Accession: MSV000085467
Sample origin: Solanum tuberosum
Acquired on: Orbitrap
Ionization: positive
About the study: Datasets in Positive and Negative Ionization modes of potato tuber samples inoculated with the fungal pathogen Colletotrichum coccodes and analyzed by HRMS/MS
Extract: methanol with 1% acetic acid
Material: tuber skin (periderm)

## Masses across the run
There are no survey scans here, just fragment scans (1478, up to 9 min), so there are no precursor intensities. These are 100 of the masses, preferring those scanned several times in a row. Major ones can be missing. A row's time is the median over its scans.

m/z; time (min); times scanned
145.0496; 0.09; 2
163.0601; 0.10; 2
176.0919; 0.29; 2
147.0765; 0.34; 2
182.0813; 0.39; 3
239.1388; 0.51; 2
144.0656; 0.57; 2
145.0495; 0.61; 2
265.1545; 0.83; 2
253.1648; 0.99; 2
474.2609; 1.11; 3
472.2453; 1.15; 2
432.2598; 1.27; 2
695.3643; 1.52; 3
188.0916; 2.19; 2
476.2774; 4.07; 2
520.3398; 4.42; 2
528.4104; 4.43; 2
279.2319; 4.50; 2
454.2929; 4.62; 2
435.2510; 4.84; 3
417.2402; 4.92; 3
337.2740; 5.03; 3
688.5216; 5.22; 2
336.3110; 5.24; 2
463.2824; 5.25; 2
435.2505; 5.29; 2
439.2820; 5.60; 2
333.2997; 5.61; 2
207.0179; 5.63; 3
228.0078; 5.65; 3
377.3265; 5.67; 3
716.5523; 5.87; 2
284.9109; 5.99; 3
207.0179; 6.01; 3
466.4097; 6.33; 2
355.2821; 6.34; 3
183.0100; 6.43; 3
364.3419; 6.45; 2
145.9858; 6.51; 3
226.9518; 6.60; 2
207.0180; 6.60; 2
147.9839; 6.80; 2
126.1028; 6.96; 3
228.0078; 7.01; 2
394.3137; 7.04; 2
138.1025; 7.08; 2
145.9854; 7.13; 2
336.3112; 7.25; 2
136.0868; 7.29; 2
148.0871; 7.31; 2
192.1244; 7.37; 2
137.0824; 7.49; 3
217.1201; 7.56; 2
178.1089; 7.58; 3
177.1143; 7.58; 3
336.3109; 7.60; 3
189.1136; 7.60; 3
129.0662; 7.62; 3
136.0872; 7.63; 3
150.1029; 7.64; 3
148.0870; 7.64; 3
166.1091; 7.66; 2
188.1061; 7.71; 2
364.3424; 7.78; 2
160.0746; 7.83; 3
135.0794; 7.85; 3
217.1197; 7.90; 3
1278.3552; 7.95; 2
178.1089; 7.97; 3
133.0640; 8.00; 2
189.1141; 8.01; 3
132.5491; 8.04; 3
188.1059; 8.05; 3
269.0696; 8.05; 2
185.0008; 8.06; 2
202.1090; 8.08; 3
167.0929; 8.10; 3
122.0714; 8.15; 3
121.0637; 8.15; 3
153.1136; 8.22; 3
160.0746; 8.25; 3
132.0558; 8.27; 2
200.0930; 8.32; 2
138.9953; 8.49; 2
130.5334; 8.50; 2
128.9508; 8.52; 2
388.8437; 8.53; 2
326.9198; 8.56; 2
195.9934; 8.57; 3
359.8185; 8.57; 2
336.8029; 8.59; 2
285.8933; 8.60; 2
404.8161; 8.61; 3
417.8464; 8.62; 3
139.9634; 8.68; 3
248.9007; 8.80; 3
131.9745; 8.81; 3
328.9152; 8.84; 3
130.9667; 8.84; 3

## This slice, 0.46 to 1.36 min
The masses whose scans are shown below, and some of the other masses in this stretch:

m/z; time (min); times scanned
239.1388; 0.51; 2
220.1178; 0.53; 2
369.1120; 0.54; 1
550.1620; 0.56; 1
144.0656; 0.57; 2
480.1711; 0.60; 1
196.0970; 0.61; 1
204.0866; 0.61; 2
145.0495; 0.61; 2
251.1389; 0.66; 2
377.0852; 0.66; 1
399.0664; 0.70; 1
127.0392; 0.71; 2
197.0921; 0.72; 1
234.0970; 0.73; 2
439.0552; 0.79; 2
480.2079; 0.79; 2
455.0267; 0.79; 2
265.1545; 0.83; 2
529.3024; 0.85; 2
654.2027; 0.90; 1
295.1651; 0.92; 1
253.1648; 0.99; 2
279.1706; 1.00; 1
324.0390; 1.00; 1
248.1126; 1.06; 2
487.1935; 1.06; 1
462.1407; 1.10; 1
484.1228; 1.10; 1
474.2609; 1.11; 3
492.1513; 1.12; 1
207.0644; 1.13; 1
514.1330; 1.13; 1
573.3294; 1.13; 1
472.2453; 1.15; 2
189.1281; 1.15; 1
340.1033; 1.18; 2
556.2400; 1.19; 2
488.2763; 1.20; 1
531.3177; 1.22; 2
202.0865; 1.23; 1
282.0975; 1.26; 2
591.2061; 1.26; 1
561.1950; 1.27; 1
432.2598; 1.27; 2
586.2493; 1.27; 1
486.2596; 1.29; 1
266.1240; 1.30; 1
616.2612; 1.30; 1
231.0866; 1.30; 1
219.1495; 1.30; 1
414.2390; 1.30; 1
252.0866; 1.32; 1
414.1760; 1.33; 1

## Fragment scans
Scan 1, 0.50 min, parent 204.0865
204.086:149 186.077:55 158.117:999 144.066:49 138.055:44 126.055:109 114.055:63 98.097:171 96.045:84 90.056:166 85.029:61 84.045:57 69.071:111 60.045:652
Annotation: Ion formula C8H14NO5+; adduct and structure open. Estimated probability 1.00.
Chance of each structure:
N-Acetyl-glucopyranosylamine, CC(=O)NC1OC(CO)C(O)C(O)C1O as [M+H-H2O]+ (11%)
CC(=O)NC1C(O)C2COC(O2)C1O as [M+H]+ (5%)
N-acetylglucosamine, CC(=O)NC1C(O)OC(CO)C(O)C1O as [M+H-H2O]+ (4%)
something else (80%)
Assigned peaks:
m/z 60.045 C2H6NO+ loss of C6H8O4
m/z 69.071 C5H9+ loss of C3H5NO5
m/z 84.045 C4H6NO+ loss of C4H8O4
m/z 85.029 C4H5O2+ loss of C4H9NO3
m/z 90.056 C3H8NO2+ loss of C5H6O3
m/z 96.045 C5H6NO+ loss of C3H8O4
m/z 98.097 C6H12N+ loss of C2H2O5
m/z 114.055 C5H8NO2+ loss of C3H6O3
m/z 126.055 C6H8NO2+ loss of C2H6O3
m/z 138.055 C7H8NO2+
m/z 144.066 C6H10NO3+ loss of C2H4O2
m/z 186.077 C8H12NO4+ loss of H2O
m/z 204.086 C8H14NO5+ (precursor)

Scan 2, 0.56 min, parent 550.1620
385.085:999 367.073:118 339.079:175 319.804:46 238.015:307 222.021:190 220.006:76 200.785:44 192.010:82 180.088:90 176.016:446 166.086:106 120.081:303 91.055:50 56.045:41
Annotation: Small ions: 120.081 C8H10N+, 91.055 C7H7+. Commonly read as 120.081 (phenylalanine immonium), though other structures fit.

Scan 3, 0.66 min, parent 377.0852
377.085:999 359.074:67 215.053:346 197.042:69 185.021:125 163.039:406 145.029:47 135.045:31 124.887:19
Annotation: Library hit: Chlorogenic Acid; C16H18O9; [M+Na]+; O=C(C=Cc1ccc(O)c(O)c1)OC1CC(O)(C(=O)O)CC(O)C1O.
Assigned peaks:
m/z 163.039 C9H7O3+ caffeoyl acylium
m/z 185.021 C9H6NaO3+ loss of C7H12O6
m/z 197.042 C7H10NaO5+ loss of C9H8O4
m/z 215.053 C7H12NaO6+ loss of C9H6O3
m/z 359.074 C16H16NaO8+ loss of H2O
m/z 377.085 C16H18NaO9+ (precursor)

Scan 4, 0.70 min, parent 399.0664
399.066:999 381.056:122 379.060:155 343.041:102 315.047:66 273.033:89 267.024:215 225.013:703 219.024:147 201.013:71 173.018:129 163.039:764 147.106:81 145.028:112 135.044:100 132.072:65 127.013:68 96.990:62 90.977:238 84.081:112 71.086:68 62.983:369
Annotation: Elutes with scan 3, and together they fit one molecule, C16H18O9, as [M+Na]+ there and [M+2Na-H]+ here. Without that clue: Mass differences fit H2O to 381.056, C5H8O4 to 267.024. Small ions: 84.081 C5H10N+, 71.086 C5H11+.

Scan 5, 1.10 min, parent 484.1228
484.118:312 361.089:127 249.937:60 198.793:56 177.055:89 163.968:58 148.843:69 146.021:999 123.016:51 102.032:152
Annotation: Ion C22H23NNaO10+, likely [M+Na]+ of C22H23NO10; structure open. Estimated probability 0.90.
Assigned peaks:
m/z 102.032 C5H5NNa+
m/z 146.021 C6H5NNaO2+
m/z 177.055 C10H9O3+
m/z 361.089 C16H18NaO8+ loss of C6H5NO2
m/z 484.118 C22H23NNaO10+ (precursor)

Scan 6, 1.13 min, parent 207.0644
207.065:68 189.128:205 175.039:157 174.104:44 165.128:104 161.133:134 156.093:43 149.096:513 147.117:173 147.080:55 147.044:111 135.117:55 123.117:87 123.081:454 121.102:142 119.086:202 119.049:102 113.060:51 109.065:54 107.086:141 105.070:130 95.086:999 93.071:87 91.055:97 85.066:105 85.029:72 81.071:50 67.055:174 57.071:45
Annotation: Ion formula C11H11O4+; adduct and structure open.

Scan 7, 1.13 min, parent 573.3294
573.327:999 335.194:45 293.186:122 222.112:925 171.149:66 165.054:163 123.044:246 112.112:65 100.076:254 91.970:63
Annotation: Ion C30H45N4O7+, likely [M+H]+ of C30H44N4O7; structure open. Estimated probability 0.85. Class: Phenols.
Chance of each structure for C30H44N4O7 [M+H]+:
CC(=O)NCCCN(CCCCNCCCNC(=O)CCc1ccc(O)c(O)c1)C(=O)CCc1ccc(O)c(O)c1 (in silico) (7%)
CC(=O)N(CCCCNCCCNC(=O)CCc1ccc(O)c(O)c1)CCCNC(=O)CCc1ccc(O)c(O)c1 (in silico) (5%)
something else (88%)
Assigned peaks:
m/z 100.076 C5H10NO+
m/z 112.112 C7H14N+
m/z 123.044 C7H7O2+
m/z 165.054 C9H9O3+
m/z 171.149 C9H19N2O+
m/z 222.112 C12H16NO3+
m/z 293.186 C16H25N2O3+
m/z 335.194 C13H27N4O6+
m/z 573.327 C30H45N4O7+ (precursor)

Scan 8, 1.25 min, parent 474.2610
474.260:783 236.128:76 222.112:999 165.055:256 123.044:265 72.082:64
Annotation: [M+H]+ of C25H35N3O6, probably Di-dihydrocaffeoyl spermidine, O=C(CCc1ccc(O)c(O)c1)NCCCCNCCCNC(=O)CCc1ccc(O)c(O)c1. Estimated probability 0.82.
Chance of each structure for C25H35N3O6 [M+H]+:
Di-dihydrocaffeoyl spermidine, O=C(CCc1ccc(O)c(O)c1)NCCCCNCCCNC(=O)CCc1ccc(O)c(O)c1 (82%)
NCCCCN(CCCNC(=O)CCc1ccc(O)c(O)c1)C(=O)CCc1ccc(O)c(O)c1 (6%)
NCCCNCCCCN(C(=O)CCc1ccc(O)c(O)c1)C(=O)CCc1ccc(O)c(O)c1 (3%)
NCCCN(CCCCNC(=O)CCc1ccc(O)c(O)c1)C(=O)CCc1ccc(O)c(O)c1 (3%)
something else (6%)
Assigned peaks:
m/z 72.082 C4H10N+
m/z 123.044 C7H7O2+ (piece *Cc1ccc(O)c(O)c1)
m/z 165.055 C9H9O3+ (piece *C(=O)CCc1ccc(O)c(O)c1)
m/z 222.112 C12H16NO3+ (piece *CCCNC(=O)CCc1ccc(O)c(O)c1)
m/z 236.128 C13H18NO3+ (piece *CCCCNC(=O)CCc1ccc(O)c(O)c1)
m/z 474.260 C25H36N3O6+ (precursor)

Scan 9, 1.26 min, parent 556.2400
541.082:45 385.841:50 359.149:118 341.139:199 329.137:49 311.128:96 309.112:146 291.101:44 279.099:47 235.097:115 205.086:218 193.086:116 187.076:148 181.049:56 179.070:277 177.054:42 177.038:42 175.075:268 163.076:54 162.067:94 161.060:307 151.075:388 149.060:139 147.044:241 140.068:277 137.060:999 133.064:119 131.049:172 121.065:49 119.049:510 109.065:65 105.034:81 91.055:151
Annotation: Tentatively COc1cc(C(OC2OC(CO)C(O)C(O)C2O)C(CO)Oc2ccc(C=CCO)cc2OC)ccc1O or a related isomer (C26H34O12, [M+NH4]+). Estimated probability 0.52.
Assigned peaks:
m/z 91.055 C7H7+
m/z 105.034 C7H5O+
m/z 109.065 C7H9O+
m/z 119.049 C8H7O+
m/z 121.065 C8H9O+
m/z 131.049 C9H7O+
m/z 133.064 C9H9O+
m/z 137.060 C8H9O2+
m/z 147.044 C9H7O2+
m/z 149.060 C9H9O2+
m/z 151.075 C9H11O2+
m/z 161.060 C10H9O2+
m/z 163.076 C10H11O2+
m/z 175.075 C11H11O2+
m/z 177.054 C10H9O3+
m/z 179.070 C10H11O3+
m/z 181.049 C9H9O4+
m/z 187.076 C12H11O2+
m/z 193.086 C11H13O3+
m/z 205.086 C12H13O3+
m/z 235.097 C13H15O4+
m/z 359.149 C20H23O6+ loss of C6H15NO6

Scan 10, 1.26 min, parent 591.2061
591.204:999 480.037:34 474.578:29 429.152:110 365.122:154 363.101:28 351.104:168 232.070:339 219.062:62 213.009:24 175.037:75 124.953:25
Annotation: Tentatively Citrusin B, COc1cc(C(O)C(CO)Oc2c(OC)cc(C=CCO)cc2OC)ccc1OC1OC(CO)C(O)C(O)C1O or a related isomer (C27H36O13, [M+Na]+). Estimated probability 0.59.
Assigned peaks:
m/z 175.037 C8H8NaO3+
m/z 232.070 C11H13NaO4+•
m/z 351.104 C15H20NaO8+
m/z 365.122 C16H22NaO8+
m/z 429.152 C21H26NaO8+ loss of C6H10O5
m/z 591.204 C27H36NaO13+ (precursor)

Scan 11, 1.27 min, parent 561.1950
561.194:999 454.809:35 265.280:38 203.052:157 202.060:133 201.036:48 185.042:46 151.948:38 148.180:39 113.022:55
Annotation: Elutes with scan 9, and together they fit one molecule, C26H34O12, as [M+NH4]+ there and [M+Na]+ here. Tentatively COc1cc(C(OC2OC(CO)C(O)C(O)C2O)C(CO)Oc2ccc(C=CCO)cc2OC)ccc1O or a related isomer (C26H34O12, [M+Na]+). Estimated probability 0.52.
Chance of each structure for C26H34O12 [M+Na]+:
COc1cc(C(OC2OC(CO)C(O)C(O)C2O)C(CO)Oc2ccc(C=CCO)cc2OC)ccc1O (23%)
COc1ccc(C(OC2OC(CO)C(O)C(O)C2O)C(CO)Oc2ccc(C=CCO)cc2OC)cc1O (10%)
Citrusin A, COc1cc(C=CCO)ccc1OC(CO)C(O)c1ccc(OC2OC(CO)C(O)C(O)C2O)c(OC)c1 (6%)
COc1cc(C(O)C(COC2OC(CO)C(O)C(O)C2O)Oc2ccc(C=CCO)cc2OC)ccc1O (5%)
something else (56%)
Assigned peaks:
m/z 113.022 C3H6NaO3+
m/z 185.042 C6H10NaO5+
m/z 202.060 C10H11NaO3+•
m/z 203.052 C6H12NaO6+
m/z 561.194 C26H34NaO12+ (precursor)

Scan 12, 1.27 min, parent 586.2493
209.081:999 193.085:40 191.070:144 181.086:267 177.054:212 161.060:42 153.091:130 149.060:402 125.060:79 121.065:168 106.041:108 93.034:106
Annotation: Appears at about the same time as scan 10, and the two masses fit one molecule, C27H36O13, as [M+Na]+ there and [M+NH4]+ here. Tentatively Citrusin B, COc1cc(C(O)C(CO)Oc2c(OC)cc(C=CCO)cc2OC)ccc1OC1OC(CO)C(O)C(O)C1O or a related isomer (C27H36O13, [M+NH4]+). Estimated probability 0.52.
Chance of each structure for C27H36O13 [M+NH4]+:
Citrusin B, COc1cc(C(O)C(CO)Oc2c(OC)cc(C=CCO)cc2OC)ccc1OC1OC(CO)C(O)C(O)C1O (30%)
Guaiacylglycerol beta-sinapyl ether 7-O-glucoside, COc1cc(C(OC2OC(CO)C(O)C(O)C2O)C(CO)Oc2c(OC)cc(C=CCO)cc2OC)ccc1O (11%)
COc1cc(C(O)C(CO)Oc2c(OC)cc(C=CCOC3OC(CO)C(O)C(O)C3O)cc2OC)ccc1O (3%)
something else (56%)
Assigned peaks:
m/z 93.034 C6H5O+
m/z 106.041 C7H6O+•
m/z 121.065 C8H9O+
m/z 125.060 C7H9O2+
m/z 149.060 C9H9O2+
m/z 153.091 C9H13O2+
m/z 161.060 C10H9O2+
m/z 177.054 C10H9O3+
m/z 181.086 C10H13O3+
m/z 191.070 C11H11O3+
m/z 209.081 C11H13O4+

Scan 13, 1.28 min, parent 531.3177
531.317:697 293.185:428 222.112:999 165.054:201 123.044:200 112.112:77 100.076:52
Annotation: [M+H]+ of C28H42N4O6, probably Kukoamine A, O=C(CCc1ccc(O)c(O)c1)NCCCNCCCCNCCCNC(=O)CCc1ccc(O)c(O)c1. Estimated probability 0.82.
Chance of each structure for C28H42N4O6 [M+H]+:
Kukoamine A, O=C(CCc1ccc(O)c(O)c1)NCCCNCCCCNCCCNC(=O)CCc1ccc(O)c(O)c1 (82%)
Kukoamine B, NCCCN(CCCCNCCCNC(=O)CCc1ccc(O)c(O)c1)C(=O)CCc1ccc(O)c(O)c1 (14%)
something else (4%)
Assigned peaks:
m/z 100.076 C5H10NO+
m/z 112.112 C7H14N+
m/z 123.044 C7H7O2+ (piece *Cc1ccc(O)c(O)c1)
m/z 165.054 C9H9O3+ (piece *C(=O)CCc1ccc(O)c(O)c1)
m/z 222.112 C12H16NO3+ (piece *CCCNC(=O)CCc1ccc(O)c(O)c1)
m/z 293.185 C16H25N2O3+ (piece *CCCCNCCCNC(=O)CCc1ccc(O)c(O)c1)
m/z 531.317 C28H43N4O6+ (precursor)

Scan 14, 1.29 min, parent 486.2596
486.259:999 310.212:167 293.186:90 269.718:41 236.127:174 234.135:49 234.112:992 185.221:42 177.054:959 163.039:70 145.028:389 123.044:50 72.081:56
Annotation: Ion C26H36N3O6+, likely [M+H]+ of C26H35N3O6; structure open. Estimated probability 0.99. Class: Phenols.
Chance of each structure for C26H35N3O6 [M+H]+:
COc1cc(C=CC(=O)NCCCNCCCCNC(=O)CCc2ccc(O)c(O)c2)ccc1O (in silico) (20%)
something else (80%)
Assigned peaks:
m/z 72.081 C4H10N+
m/z 123.044 C7H7O2+
m/z 145.028 C9H5O2+
m/z 163.039 C9H7O3+
m/z 177.054 C10H9O3+
m/z 293.186 C16H25N2O3+ loss of C10H11NO3
m/z 486.259 C26H36N3O6+ (precursor)

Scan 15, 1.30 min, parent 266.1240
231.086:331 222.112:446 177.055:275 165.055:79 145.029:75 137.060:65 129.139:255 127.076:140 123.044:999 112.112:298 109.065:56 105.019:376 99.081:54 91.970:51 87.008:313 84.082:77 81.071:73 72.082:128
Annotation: Tentative composition C10H20NO7+. Estimated probability 0.88.
Assigned peaks:
m/z 81.071 C6H9+ loss of C4H11NO7
m/z 87.008 C3H3O3+ loss of C7H17NO4
m/z 99.081 C6H11O+ loss of C4H9NO6
m/z 105.019 C3H5O4+ loss of C7H15NO3
m/z 109.065 C7H9O+
m/z 123.044 C7H7O2+
m/z 127.076 C7H11O2+ loss of C3H9NO5
m/z 137.060 C8H9O2+
m/z 145.029 C9H5O2+
m/z 165.055 C9H9O3+
m/z 177.055 C10H9O3+
m/z 231.086 C10H15O6+ loss of H2O + NH3

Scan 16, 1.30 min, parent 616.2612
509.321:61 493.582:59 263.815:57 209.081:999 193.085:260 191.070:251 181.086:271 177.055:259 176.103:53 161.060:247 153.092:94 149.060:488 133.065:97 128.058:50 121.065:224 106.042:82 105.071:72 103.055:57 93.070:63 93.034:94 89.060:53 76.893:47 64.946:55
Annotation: Tentatively COc1cc(C=CCO)cc(OC)c1OC(CO)C(O)c1cc(OC)c(OC2OC(CO)C(O)C(O)C2O)c(OC)c1 or a related isomer (C28H38O14, [M+NH4]+). Estimated probability 0.52.
Chance of each structure for C28H38O14 [M+NH4]+:
COc1cc(C=CCO)cc(OC)c1OC(CO)C(O)c1cc(OC)c(OC2OC(CO)C(O)C(O)C2O)c(OC)c1 (11%)
COc1cc(C(O)C(COC2OC(CO)C(O)C(O)C2O)Oc2c(OC)cc(C=CCO)cc2OC)cc(OC)c1O (9%)
COc1cc(C(O)C(CO)Oc2c(OC)cc(C=CCOC3OC(CO)C(O)C(O)C3O)cc2OC)cc(OC)c1O (4%)
COc1cc(C(O)C(COC2C(O)OC(CO)C(O)C2O)Oc2c(OC)cc(C=CCO)cc2OC)cc(OC)c1O (3%)
something else (73%)
Assigned peaks:
m/z 89.060 C4H9O2+
m/z 93.034 C6H5O+
m/z 93.070 C7H9+
m/z 103.055 C8H7+
m/z 105.071 C8H9+
m/z 121.065 C8H9O+
m/z 133.065 C9H9O+
m/z 149.060 C9H9O2+
m/z 153.092 C9H13O2+
m/z 161.060 C10H9O2+
m/z 177.055 C10H9O3+
m/z 181.086 C10H13O3+
m/z 191.070 C11H11O3+
m/z 209.081 C11H13O4+

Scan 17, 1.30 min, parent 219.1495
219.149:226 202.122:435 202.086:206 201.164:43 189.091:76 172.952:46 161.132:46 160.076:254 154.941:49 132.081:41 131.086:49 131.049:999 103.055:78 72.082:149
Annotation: Tentatively Cinnamoyl putrescin, NCCCCNC(=O)C=Cc1ccccc1 (C13H18N2O, [M+H]+). Estimated probability 0.64. Class: Cinnamic acids and derivatives.
Chance of each structure for C13H18N2O [M+H]+:
Cinnamoyl putrescin, NCCCCNC(=O)C=Cc1ccccc1 (64%)
something else (36%)
Assigned peaks:
m/z 72.082 C4H10N+ loss of C9H9NO
m/z 103.055 C8H7+ loss of C5H12N2O
m/z 131.049 C9H7O+ loss of C4H12N2
m/z 131.086 C10H11+ loss of C3H8N2O
m/z 132.081 C9H10N+ loss of C4H9NO
m/z 160.076 C10H10NO+ loss of C3H9N
m/z 161.132 C12H17+ loss of CH2N2O
m/z 202.122 C13H16NO+ loss of NH3
m/z 219.149 C13H19N2O+ (precursor)

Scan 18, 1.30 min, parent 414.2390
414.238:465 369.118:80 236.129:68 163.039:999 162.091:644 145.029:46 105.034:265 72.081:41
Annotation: Ion C23H32N3O4+, likely [M+H]+ of C23H31N3O4; structure open. A better scan would help confirm this. Estimated probability 0.80.
Chance of each structure for C23H31N3O4 [M+H]+:
O=C(CCc1ccc(O)c(O)c1)NCCCNCCCCNC(=O)c1ccccc1 (in silico) (16%)
something else (84%)
Assigned peaks:
m/z 72.081 C4H10N+
m/z 105.034 C7H5O+
m/z 145.029 C9H5O2+
m/z 162.091 C10H12NO+
m/z 163.039 C9H7O3+
m/z 236.129 C13H18NO3+ loss of C10H14N2O
m/z 414.238 C23H32N3O4+ (precursor)

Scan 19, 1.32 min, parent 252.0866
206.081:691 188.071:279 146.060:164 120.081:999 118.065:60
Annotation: [M+H]+ of C12H13NO5, probably n-carboxyacetyl-d-phenylalanine, O=C(O)CC(=O)NC(Cc1ccccc1)C(=O)O. Estimated probability 0.75. Class: Carboxylic acids and derivatives.
Chance of each structure for C12H13NO5 [M+H]+:
n-carboxyacetyl-d-phenylalanine, O=C(O)CC(=O)NC(Cc1ccccc1)C(=O)O (75%)
something else (25%)
Assigned peaks:
m/z 118.065 C8H8N+ loss of C4H6O5
m/z 120.081 C8H10N+ phenylalanine immonium
m/z 146.060 C9H8NO+ loss of C3H6O4
m/z 188.071 C11H10NO2+ loss of CH2O2 + H2O
m/z 206.081 C11H12NO3+ loss of CH2O2

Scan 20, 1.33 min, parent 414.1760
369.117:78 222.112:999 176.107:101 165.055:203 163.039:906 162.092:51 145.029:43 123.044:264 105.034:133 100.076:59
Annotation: Formula candidates: C19H28NO9+, score 0.81. If C19H28NO9+: assigned product ions: 222.112 C12H16NO3+, 176.107 C11H14NO+, 165.055 C9H9O3+, 163.039 C9H7O3+, 162.092 C10H12NO+, 145.029 C9H5O2+, 123.044 C7H7O2+, 105.034 C7H5O+.

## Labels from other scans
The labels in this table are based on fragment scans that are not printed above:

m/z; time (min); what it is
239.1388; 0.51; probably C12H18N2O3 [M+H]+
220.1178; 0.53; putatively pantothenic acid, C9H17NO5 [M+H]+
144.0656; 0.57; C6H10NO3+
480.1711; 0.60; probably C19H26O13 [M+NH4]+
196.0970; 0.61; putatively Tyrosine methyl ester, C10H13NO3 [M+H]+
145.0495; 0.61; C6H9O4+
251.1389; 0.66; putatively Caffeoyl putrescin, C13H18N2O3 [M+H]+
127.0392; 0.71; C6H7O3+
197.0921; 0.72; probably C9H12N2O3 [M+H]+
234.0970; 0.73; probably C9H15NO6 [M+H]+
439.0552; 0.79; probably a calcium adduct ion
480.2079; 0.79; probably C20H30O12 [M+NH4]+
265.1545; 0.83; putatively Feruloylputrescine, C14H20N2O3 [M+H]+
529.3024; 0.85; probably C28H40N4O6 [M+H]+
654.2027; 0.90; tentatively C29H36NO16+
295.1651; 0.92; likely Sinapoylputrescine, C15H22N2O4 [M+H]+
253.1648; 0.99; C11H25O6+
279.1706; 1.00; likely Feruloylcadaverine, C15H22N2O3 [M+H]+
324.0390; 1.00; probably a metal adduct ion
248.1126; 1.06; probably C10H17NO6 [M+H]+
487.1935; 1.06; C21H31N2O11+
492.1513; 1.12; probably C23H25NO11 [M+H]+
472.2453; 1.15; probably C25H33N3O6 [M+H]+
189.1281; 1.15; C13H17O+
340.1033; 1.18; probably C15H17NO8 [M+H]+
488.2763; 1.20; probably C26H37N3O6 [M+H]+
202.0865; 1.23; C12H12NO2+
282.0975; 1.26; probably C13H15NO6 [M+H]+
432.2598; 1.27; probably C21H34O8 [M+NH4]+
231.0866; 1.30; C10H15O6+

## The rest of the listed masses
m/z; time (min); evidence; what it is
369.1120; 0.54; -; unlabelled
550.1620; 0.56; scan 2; unlabelled
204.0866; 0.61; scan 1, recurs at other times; C8H14NO5+ (perhaps background, or a peak's tail)
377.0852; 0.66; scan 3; putatively Chlorogenic Acid, C16H18O9 [M+Na]+
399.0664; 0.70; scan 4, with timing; probably [M+2Na-H]+ of the molecule that gives 377.0852 (putatively Chlorogenic Acid)
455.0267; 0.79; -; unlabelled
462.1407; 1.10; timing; probably [M+H]+ of the molecule that gives 484.1228 (C22H23NO10)
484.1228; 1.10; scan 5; probably C22H23NO10 [M+Na]+
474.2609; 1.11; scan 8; likely Di-dihydrocaffeoyl spermidine, C25H35N3O6 [M+H]+
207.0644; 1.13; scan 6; probably C11H11O4+
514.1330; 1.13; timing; probably [M+Na]+ of the molecule that gives 492.1513 (C23H25NO11)
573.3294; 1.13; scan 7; probably C30H44N4O7 [M+H]+
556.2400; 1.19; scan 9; tentatively COc1cc(C(OC2OC(CO)C(O)C(O)C2O)C(CO)Oc2ccc(C=CCO)cc2OC)ccc1O or an isomer, C26H34O12 [M+NH4]+
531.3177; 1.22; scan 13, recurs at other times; likely Kukoamine A, C28H42N4O6 [M+H]+ (perhaps background, or a peak's tail)
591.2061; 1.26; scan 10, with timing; probably [M+Na]+ of the molecule that gives 586.2493 (tentatively Citrusin B or an isomer)
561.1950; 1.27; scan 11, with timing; probably [M+Na]+ of the molecule that gives 556.2400 (C26H34O12)
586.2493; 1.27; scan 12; tentatively Citrusin B or an isomer, C27H36O13 [M+NH4]+
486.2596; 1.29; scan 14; probably C26H35N3O6 [M+H]+
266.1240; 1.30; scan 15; tentatively C10H20NO7+
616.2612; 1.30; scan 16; tentatively COc1cc(C=CCO)cc(OC)c1OC(CO)C(O)c1cc(OC)c(OC2OC(CO)C(O)C(O)C2O)c(OC)c1 or an isomer, C28H38O14 [M+NH4]+
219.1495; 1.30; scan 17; tentatively Cinnamoyl putrescin, C13H18N2O [M+H]+
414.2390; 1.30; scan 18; probably C23H31N3O4 [M+H]+
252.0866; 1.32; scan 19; likely n-carboxyacetyl-d-phenylalanine, C12H13NO5 [M+H]+
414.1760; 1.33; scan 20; unlabelled

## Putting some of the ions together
- At 0.66 min, 2 masses probably come from one molecule, putatively Chlorogenic Acid (C16H18O9): 377.0852 [M+Na]+ and 399.0664 [M+2Na-H]+.
- At 1.10 min, 2 masses probably come from one molecule, C22H23NO10: 484.1228 [M+Na]+ and 462.1407 [M+H]+.
- At 1.12 min, 2 masses probably come from one molecule, C23H25NO11: 492.1513 [M+H]+ and 514.1330 [M+Na]+.
- At 1.19 min, 2 masses probably come from one molecule, tentatively COc1cc(C(OC2OC(CO)C(O)C(O)C2O)C(CO)Oc2ccc(C=CCO)cc2OC)ccc1O or an isomer (C26H34O12): 556.2400 [M+NH4]+ and 561.1950 [M+Na]+.
- At 1.27 min, 2 masses probably come from one molecule, tentatively Citrusin B or an isomer (C27H36O13): 586.2493 [M+NH4]+ and 591.2061 [M+Na]+.